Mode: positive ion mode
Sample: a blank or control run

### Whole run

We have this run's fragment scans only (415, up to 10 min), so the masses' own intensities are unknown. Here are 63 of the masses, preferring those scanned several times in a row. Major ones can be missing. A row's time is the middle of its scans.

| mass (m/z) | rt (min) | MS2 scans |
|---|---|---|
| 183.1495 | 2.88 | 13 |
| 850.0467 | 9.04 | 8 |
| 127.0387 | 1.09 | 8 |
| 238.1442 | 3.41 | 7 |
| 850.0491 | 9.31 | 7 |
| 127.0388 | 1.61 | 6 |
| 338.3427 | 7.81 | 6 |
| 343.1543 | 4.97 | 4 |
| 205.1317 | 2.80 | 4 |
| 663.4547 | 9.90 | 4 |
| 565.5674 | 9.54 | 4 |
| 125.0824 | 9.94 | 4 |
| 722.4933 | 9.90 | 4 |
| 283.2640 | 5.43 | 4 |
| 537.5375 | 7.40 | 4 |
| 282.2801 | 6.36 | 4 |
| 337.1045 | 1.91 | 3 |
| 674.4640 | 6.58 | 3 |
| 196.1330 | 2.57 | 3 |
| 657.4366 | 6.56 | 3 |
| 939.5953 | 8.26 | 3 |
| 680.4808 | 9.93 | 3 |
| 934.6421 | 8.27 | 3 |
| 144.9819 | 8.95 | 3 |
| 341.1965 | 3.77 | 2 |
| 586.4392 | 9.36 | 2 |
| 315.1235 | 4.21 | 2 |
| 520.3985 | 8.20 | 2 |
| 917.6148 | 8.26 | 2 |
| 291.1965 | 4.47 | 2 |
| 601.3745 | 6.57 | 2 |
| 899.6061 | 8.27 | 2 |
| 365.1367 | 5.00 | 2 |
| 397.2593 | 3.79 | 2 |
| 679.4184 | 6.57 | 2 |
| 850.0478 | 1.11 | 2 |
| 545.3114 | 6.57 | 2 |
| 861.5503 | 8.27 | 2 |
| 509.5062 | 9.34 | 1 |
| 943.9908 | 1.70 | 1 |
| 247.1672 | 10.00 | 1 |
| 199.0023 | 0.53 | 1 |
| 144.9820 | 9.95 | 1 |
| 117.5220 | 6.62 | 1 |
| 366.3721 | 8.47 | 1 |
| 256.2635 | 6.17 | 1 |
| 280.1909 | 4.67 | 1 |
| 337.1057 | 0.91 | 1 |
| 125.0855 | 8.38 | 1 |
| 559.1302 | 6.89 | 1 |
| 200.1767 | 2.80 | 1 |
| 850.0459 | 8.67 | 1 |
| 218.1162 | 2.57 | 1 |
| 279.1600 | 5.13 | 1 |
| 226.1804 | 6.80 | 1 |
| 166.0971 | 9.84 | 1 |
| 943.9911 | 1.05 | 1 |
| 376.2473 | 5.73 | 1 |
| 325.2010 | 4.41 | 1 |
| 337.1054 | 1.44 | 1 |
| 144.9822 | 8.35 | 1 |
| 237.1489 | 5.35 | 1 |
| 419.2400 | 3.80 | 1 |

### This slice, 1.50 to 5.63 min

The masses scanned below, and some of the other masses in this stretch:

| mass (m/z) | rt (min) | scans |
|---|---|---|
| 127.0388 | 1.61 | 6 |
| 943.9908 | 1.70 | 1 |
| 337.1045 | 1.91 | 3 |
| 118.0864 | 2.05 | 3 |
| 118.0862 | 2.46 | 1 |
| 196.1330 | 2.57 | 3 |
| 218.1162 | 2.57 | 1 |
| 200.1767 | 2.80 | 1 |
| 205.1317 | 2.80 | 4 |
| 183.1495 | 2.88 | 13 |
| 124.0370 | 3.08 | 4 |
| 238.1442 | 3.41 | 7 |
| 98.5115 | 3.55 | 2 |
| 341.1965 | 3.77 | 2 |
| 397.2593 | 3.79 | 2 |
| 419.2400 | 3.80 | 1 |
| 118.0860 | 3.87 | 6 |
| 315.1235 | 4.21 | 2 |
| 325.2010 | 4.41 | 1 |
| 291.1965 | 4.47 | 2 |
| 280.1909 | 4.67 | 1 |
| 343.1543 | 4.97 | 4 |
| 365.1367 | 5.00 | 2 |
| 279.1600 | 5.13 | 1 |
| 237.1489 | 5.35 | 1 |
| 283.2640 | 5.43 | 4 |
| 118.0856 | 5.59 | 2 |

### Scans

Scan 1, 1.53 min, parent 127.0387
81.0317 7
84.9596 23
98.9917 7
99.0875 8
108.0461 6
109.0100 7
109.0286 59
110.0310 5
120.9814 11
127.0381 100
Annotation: Tentative composition C6H7O3+. This scan alone may not settle the call.

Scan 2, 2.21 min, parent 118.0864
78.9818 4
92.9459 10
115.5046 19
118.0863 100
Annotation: Tentative composition C5H12NO2+. This scan alone may not settle the call.

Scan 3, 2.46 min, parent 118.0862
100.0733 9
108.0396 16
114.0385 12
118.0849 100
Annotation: Composition C5H12NO2+; not identified further.

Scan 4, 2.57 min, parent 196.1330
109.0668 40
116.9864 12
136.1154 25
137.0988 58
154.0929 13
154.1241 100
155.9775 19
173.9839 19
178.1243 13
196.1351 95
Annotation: No formula scored well. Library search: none.

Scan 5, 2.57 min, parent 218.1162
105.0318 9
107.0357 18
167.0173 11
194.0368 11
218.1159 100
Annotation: Ion C11H17NNaO2+, likely [M+Na]+ of C11H17NO2; structure open. Another ion of the same compound would help confirm this. Confidence 0.76.
Assigned peaks:
  218.1159 C11H17NNaO2+ precursor
  107.0357 C6H5NO+•
  105.0318 C5H6NaO+

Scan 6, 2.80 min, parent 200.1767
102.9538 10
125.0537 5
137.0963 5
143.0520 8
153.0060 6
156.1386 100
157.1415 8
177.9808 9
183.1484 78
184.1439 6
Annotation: Tentative composition C10H22N3O+. Another ion of the same compound would help confirm this. Confidence 0.66.
Assigned peaks:
  184.1439 C9H18N3O+ (CH4 lost)
  183.1484 C10H19N2O+ (NH3 lost)
  156.1386 C9H18NO+ (CH4N2 lost)

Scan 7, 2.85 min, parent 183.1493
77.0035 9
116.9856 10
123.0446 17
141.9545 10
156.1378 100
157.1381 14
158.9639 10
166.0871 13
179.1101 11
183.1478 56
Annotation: Ion C10H19N2O+, likely [M+H]+ of C10H18N2O; structure open. This scan alone may not settle the call. Confidence 0.92.
Assigned peaks:
  183.1478 C10H19N2O+ precursor
  156.1378 C9H18NO+ (HCN lost)

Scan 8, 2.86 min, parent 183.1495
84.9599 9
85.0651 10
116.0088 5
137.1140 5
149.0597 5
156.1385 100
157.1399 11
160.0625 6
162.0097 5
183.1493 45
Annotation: Ion C10H19N2O+, likely [M+H]+ of C10H18N2O; structure open. This scan alone may not settle the call. Confidence 0.91.
Assigned peaks:
  183.1493 C10H19N2O+ precursor
  156.1385 C9H18NO+ (HCN lost)
  85.0651 C5H9O+ (C5H10N2 lost)

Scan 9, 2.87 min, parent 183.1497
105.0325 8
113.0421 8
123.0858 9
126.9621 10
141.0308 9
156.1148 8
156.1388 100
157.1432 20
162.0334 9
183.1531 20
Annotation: Ion C10H19N2O+, likely [M+H]+ of C10H18N2O; structure open. This scan alone may not settle the call. Confidence 0.91.
Assigned peaks:
  156.1388 C9H18NO+ (HCN lost)

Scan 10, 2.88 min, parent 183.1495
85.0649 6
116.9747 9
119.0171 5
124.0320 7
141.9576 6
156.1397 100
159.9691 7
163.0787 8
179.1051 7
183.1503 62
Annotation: Composition C10H19N2O+; not identified further. This scan alone may not settle the call.

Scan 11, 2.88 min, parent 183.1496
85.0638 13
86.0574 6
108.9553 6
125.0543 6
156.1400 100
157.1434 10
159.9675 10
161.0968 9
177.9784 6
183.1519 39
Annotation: Composition C10H19N2O+; not identified further. This scan alone may not settle the call. Much of the strong signal is not assigned to this ion.

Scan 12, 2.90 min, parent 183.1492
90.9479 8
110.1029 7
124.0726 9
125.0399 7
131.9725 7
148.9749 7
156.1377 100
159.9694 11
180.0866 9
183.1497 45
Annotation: Tentative composition C10H19N2O+. Confidence 0.60.
Assigned peaks:
  183.1497 C10H19N2O+ precursor
  156.1377 C9H18NO+ (HCN lost)

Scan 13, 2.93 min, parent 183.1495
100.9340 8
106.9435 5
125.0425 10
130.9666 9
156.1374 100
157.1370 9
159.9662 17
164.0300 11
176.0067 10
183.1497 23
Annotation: Tentative composition C10H19N2O+. Confidence 0.64.
Assigned peaks:
  183.1497 C10H19N2O+ precursor
  156.1374 C9H18NO+ (HCN lost)

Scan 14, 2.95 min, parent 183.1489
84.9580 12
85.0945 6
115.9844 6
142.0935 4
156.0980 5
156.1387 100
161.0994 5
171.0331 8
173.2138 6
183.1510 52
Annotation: Mass differences fit HCN to 156.1387. Low-mass fragments fit 156.1387 C9H18NO+. No formula scored well. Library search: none.

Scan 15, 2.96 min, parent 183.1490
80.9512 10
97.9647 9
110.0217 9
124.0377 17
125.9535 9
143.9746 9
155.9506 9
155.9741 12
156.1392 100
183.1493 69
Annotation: Tentative composition C10H19N2O+. Confidence 0.61.
Assigned peaks:
  183.1493 C10H19N2O+ precursor
  156.1392 C9H18NO+ (HCN lost)

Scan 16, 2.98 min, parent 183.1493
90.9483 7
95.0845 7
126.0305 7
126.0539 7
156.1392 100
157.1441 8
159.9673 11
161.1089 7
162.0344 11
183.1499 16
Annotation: Ion C10H19N2O+, likely [M+H]+ of C10H18N2O; structure open. This scan alone may not settle the call. Confidence 0.91.
Assigned peaks:
  183.1499 C10H19N2O+ precursor
  156.1392 C9H18NO+ (HCN lost)
  95.0845 C7H11+ (C3H8N2O lost)

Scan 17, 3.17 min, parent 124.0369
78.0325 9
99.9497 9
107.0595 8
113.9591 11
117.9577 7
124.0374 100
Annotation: Tentative composition C4H7NNaO2+.

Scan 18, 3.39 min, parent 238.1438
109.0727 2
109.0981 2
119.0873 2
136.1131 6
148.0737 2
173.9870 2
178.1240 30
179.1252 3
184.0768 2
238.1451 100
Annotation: Ion C13H20NO3+, likely [M+H]+ of C13H19NO3; structure open.

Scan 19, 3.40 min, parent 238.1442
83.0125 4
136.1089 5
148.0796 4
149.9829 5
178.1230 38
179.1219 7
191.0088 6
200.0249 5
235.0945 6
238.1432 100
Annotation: Tentative composition C13H20NO3+. Confidence 0.61.
Assigned peaks:
  238.1432 C13H20NO3+ precursor
  178.1230 C11H16NO+ (C2H4O2 lost)
  83.0125 C4H3O2+

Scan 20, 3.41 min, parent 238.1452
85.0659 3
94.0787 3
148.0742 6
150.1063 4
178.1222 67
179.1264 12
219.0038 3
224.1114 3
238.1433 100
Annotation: Ion C13H20NO3+, likely [M+H]+ of C13H19NO3; structure open. This scan alone may not settle the call. Confidence 0.83.
Assigned peaks:
  238.1433 C13H20NO3+ precursor
  178.1222 C11H16NO+ (C2H4O2 lost)

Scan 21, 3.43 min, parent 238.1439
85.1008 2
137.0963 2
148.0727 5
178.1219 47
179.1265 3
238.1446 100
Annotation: Ion C13H20NO3+, likely [M+H]+ of C13H19NO3; structure open. This scan alone may not settle the call. Confidence 0.83.
Assigned peaks:
  238.1446 C13H20NO3+ precursor
  178.1219 C11H16NO+ (C2H4O2 lost)
  137.0963 C9H13O+
  85.1008 C6H13+

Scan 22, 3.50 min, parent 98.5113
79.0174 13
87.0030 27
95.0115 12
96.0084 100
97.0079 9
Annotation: No formula scored well. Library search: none.

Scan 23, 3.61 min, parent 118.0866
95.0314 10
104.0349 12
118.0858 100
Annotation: Tentative composition C5H12NO2+. This scan alone may not settle the call.

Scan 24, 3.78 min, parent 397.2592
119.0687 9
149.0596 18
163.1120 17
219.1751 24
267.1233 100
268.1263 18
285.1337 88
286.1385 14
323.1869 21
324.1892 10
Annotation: Likely CC(C)(C)c1cc(CCC(=O)OCC(CO)(CO)CO)cc(C(C)(C)C)c1O (C22H36O6, [M+H]+). Confidence 0.77.
Assigned peaks:
  323.1869 C18H27O5+ (C4H10O lost)
  285.1337 C14H21O6+
  267.1233 C14H19O5+
  219.1751 C15H23O+ (*Cc1cc(C(C)(C)C)c(O)c(C(C)(C)C)c1)
  163.1120 C11H15O+
  149.0596 C9H9O2+
Chance of each structure for C22H36O6 [M+H]+:
  CC(C)(C)c1cc(CCC(=O)OCC(CO)(CO)CO)cc(C(C)(C)C)c1O: 77%
  other: 23%

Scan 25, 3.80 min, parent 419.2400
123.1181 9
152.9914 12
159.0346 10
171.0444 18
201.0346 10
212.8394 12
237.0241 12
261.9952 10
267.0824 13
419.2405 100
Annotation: Comes out with scan 24, and together they fit one molecule, C22H36O6, as [M+H]+ there and [M+Na]+ here. From this scan alone: Tentative composition C24H35O6+. This scan alone may not settle the call.

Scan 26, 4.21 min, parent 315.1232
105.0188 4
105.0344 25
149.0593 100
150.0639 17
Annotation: Likely Diethylene glycol dibenzoate, O=C(OCCOCCOC(=O)c1ccccc1)c1ccccc1 (C18H18O5, [M+H]+). Confidence 0.84.
Assigned peaks:
  149.0593 C9H9O2+ (*CCOC(=O)c1ccccc1)
  105.0344 C7H5O+ benzoyl
  105.0188 C3H5O4+
Chance of each structure for C18H18O5 [M+H]+:
  Diethylene glycol dibenzoate, O=C(OCCOCCOC(=O)c1ccccc1)c1ccccc1: 84%
  other: 16%

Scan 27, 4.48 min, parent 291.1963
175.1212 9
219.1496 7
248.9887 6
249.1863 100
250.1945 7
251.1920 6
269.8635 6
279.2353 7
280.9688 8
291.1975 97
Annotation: Tentative composition C18H27O3+. Confidence 0.57.
Assigned peaks:
  291.1975 C18H27O3+ precursor
  249.1863 C16H25O2+ (C2H2O lost)

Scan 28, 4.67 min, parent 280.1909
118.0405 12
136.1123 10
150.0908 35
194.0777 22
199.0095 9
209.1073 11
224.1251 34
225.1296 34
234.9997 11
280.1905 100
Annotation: Ion C16H26NO3+, likely [M+H]+ of C16H25NO3; structure open.

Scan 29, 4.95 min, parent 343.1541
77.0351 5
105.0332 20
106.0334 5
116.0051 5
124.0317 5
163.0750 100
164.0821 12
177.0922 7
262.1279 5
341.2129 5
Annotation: [M+H]+ of C20H22O5; probably Di(propylene glycol) dibenzoate, CC(COCC(C)OC(=O)c1ccccc1)OC(=O)c1ccccc1 or a near isomer. This scan alone may not settle the call. Confidence 0.71.
Assigned peaks:
  164.0821 C10H12O2+•
  163.0750 C10H11O2+
  105.0332 C7H5O+
Chance of each structure for C20H22O5 [M+H]+:
  Di(propylene glycol) dibenzoate, CC(COCC(C)OC(=O)c1ccccc1)OC(=O)c1ccccc1: 28%
  2-(2-benzoyloxypropoxy)propyl benzoate, CC(COC(=O)c1ccccc1)OCC(C)OC(=O)c1ccccc1: 15%
  3-(3-benzoyloxypropoxy)propyl benzoate, O=C(OCCCOCCCOC(=O)c1ccccc1)c1ccccc1: 7%
  other: 50%

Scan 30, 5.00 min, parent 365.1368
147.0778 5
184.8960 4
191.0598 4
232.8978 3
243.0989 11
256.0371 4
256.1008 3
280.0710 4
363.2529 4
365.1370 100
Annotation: Appears at about the same time as scan 29, and together they fit one molecule, C20H22O5, as [M+H]+ there and [M+Na]+ here. So this ion is probably C20H22NaO5+.

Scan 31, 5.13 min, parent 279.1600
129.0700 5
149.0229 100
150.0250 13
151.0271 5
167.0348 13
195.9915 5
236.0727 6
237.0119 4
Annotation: Ion C16H23O4+, likely [M+H]+ of C16H22O4; structure open. Confidence 0.85. Class: Benzene and substituted derivatives. This scan alone may not settle the call.
Assigned peaks:
  167.0348 C8H7O4+
  149.0229 C8H5O3+
  129.0700 C10H9+
Chance of each structure for C16H22O4 [M+H]+:
  Diisobutyl phthalate, CC(C)COC(=O)c1ccccc1C(=O)OCC(C)C: 24%
  Dibutyl phthalate, CCCCOC(=O)c1ccccc1C(=O)OCCCC: 4%
  Octyl hydrogen phthalate, CCCCCCCCOC(=O)c1ccccc1C(=O)O: 3%
  2-Methyl butyl propyl phthalate, CCCOC(=O)c1ccccc1C(=O)OCC(C)CC: 3%
  other: 66%

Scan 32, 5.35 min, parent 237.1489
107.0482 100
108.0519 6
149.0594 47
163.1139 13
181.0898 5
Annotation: Candidate ion formulas, none certain: C14H21O3+ 0.68. Assuming C14H21O3+: peaks explained: 149.0594 C9H9O2+, 107.0482 C7H7O+. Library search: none.

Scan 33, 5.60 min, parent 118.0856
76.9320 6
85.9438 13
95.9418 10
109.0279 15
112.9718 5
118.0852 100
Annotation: Tentative composition C5H12NO2+. This scan alone may not settle the call.

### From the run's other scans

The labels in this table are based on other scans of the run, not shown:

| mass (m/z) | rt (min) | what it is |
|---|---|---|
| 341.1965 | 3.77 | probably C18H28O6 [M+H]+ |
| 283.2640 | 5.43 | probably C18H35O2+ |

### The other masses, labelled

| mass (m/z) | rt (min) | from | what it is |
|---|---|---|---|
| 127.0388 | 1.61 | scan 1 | tentatively C6H7O3+ |
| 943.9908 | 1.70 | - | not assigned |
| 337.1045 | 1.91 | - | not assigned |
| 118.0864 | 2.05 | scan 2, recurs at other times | tentatively C5H12NO2+ (perhaps background, or a peak's tail) |
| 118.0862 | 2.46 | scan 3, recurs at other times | probably C5H12NO2+ (perhaps background, or a peak's tail) |
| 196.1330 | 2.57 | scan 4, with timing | probably [M+H]+ of the molecule that gives 218.1162 (C11H17NO2) |
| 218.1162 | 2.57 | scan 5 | probably C11H17NO2 [M+Na]+ |
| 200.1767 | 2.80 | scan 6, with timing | probably [M+NH4]+ of the molecule that gives 183.1495 (C10H18N2O) |
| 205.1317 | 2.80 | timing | probably [M+Na]+ of the molecule that gives 183.1495 (C10H18N2O) |
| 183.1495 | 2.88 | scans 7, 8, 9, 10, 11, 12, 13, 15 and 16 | probably C10H18N2O [M+H]+ |
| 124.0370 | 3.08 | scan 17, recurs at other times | tentatively C4H7NNaO2+ (perhaps background, or a peak's tail) |
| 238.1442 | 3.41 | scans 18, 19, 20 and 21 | probably C13H19NO3 [M+H]+ |
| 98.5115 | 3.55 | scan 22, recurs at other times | not assigned (perhaps background, or a peak's tail) |
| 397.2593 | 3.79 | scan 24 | likely CC(C)(C)c1cc(CCC(=O)OCC(CO)(CO)CO)cc(C(C)(C)C)c1O, C22H36O6 [M+H]+, usually a lab contaminant |
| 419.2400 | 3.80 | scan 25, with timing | tentatively C24H35O6+, though it may just be [M+Na]+ of the molecule that gives 397.2593 (C22H36O6), usually a lab contaminant |
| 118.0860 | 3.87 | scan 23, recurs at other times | tentatively C5H12NO2+ (perhaps background, or a peak's tail) |
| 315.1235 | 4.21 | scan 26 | likely Diethylene glycol dibenzoate, C18H18O5 [M+H]+, usually a lab contaminant |
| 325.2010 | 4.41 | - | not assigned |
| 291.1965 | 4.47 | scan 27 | tentatively C18H27O3+ |
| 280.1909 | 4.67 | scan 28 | probably C16H25NO3 [M+H]+ |
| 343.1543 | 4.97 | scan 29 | likely Di(propylene glycol) dibenzoate or an isomer, C20H22O5 [M+H]+, usually a lab contaminant |
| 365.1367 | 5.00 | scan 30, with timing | probably [M+Na]+ of the molecule that gives 343.1543 (likely Di(propylene glycol) dibenzoate or an isomer), usually a lab contaminant |
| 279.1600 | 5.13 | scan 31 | probably C16H22O4 [M+H]+ |
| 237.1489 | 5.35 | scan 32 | not assigned |
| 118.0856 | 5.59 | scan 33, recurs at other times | tentatively C5H12NO2+ (perhaps background, or a peak's tail) |

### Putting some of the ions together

- At 2.57 min, 2 masses probably come from one molecule, C11H17NO2: 218.1162 [M+Na]+ and 196.1330 [M+H]+.
- At 2.88 min, 3 masses probably come from one molecule, C10H18N2O: 183.1495 [M+H]+, 205.1317 [M+Na]+ and 200.1767 [M+NH4]+.
- At 4.97 min, 2 masses probably come from one molecule, likely Di(propylene glycol) dibenzoate or an isomer (C20H22O5), usually a lab contaminant: 343.1543 [M+H]+ and 365.1367 [M+Na]+.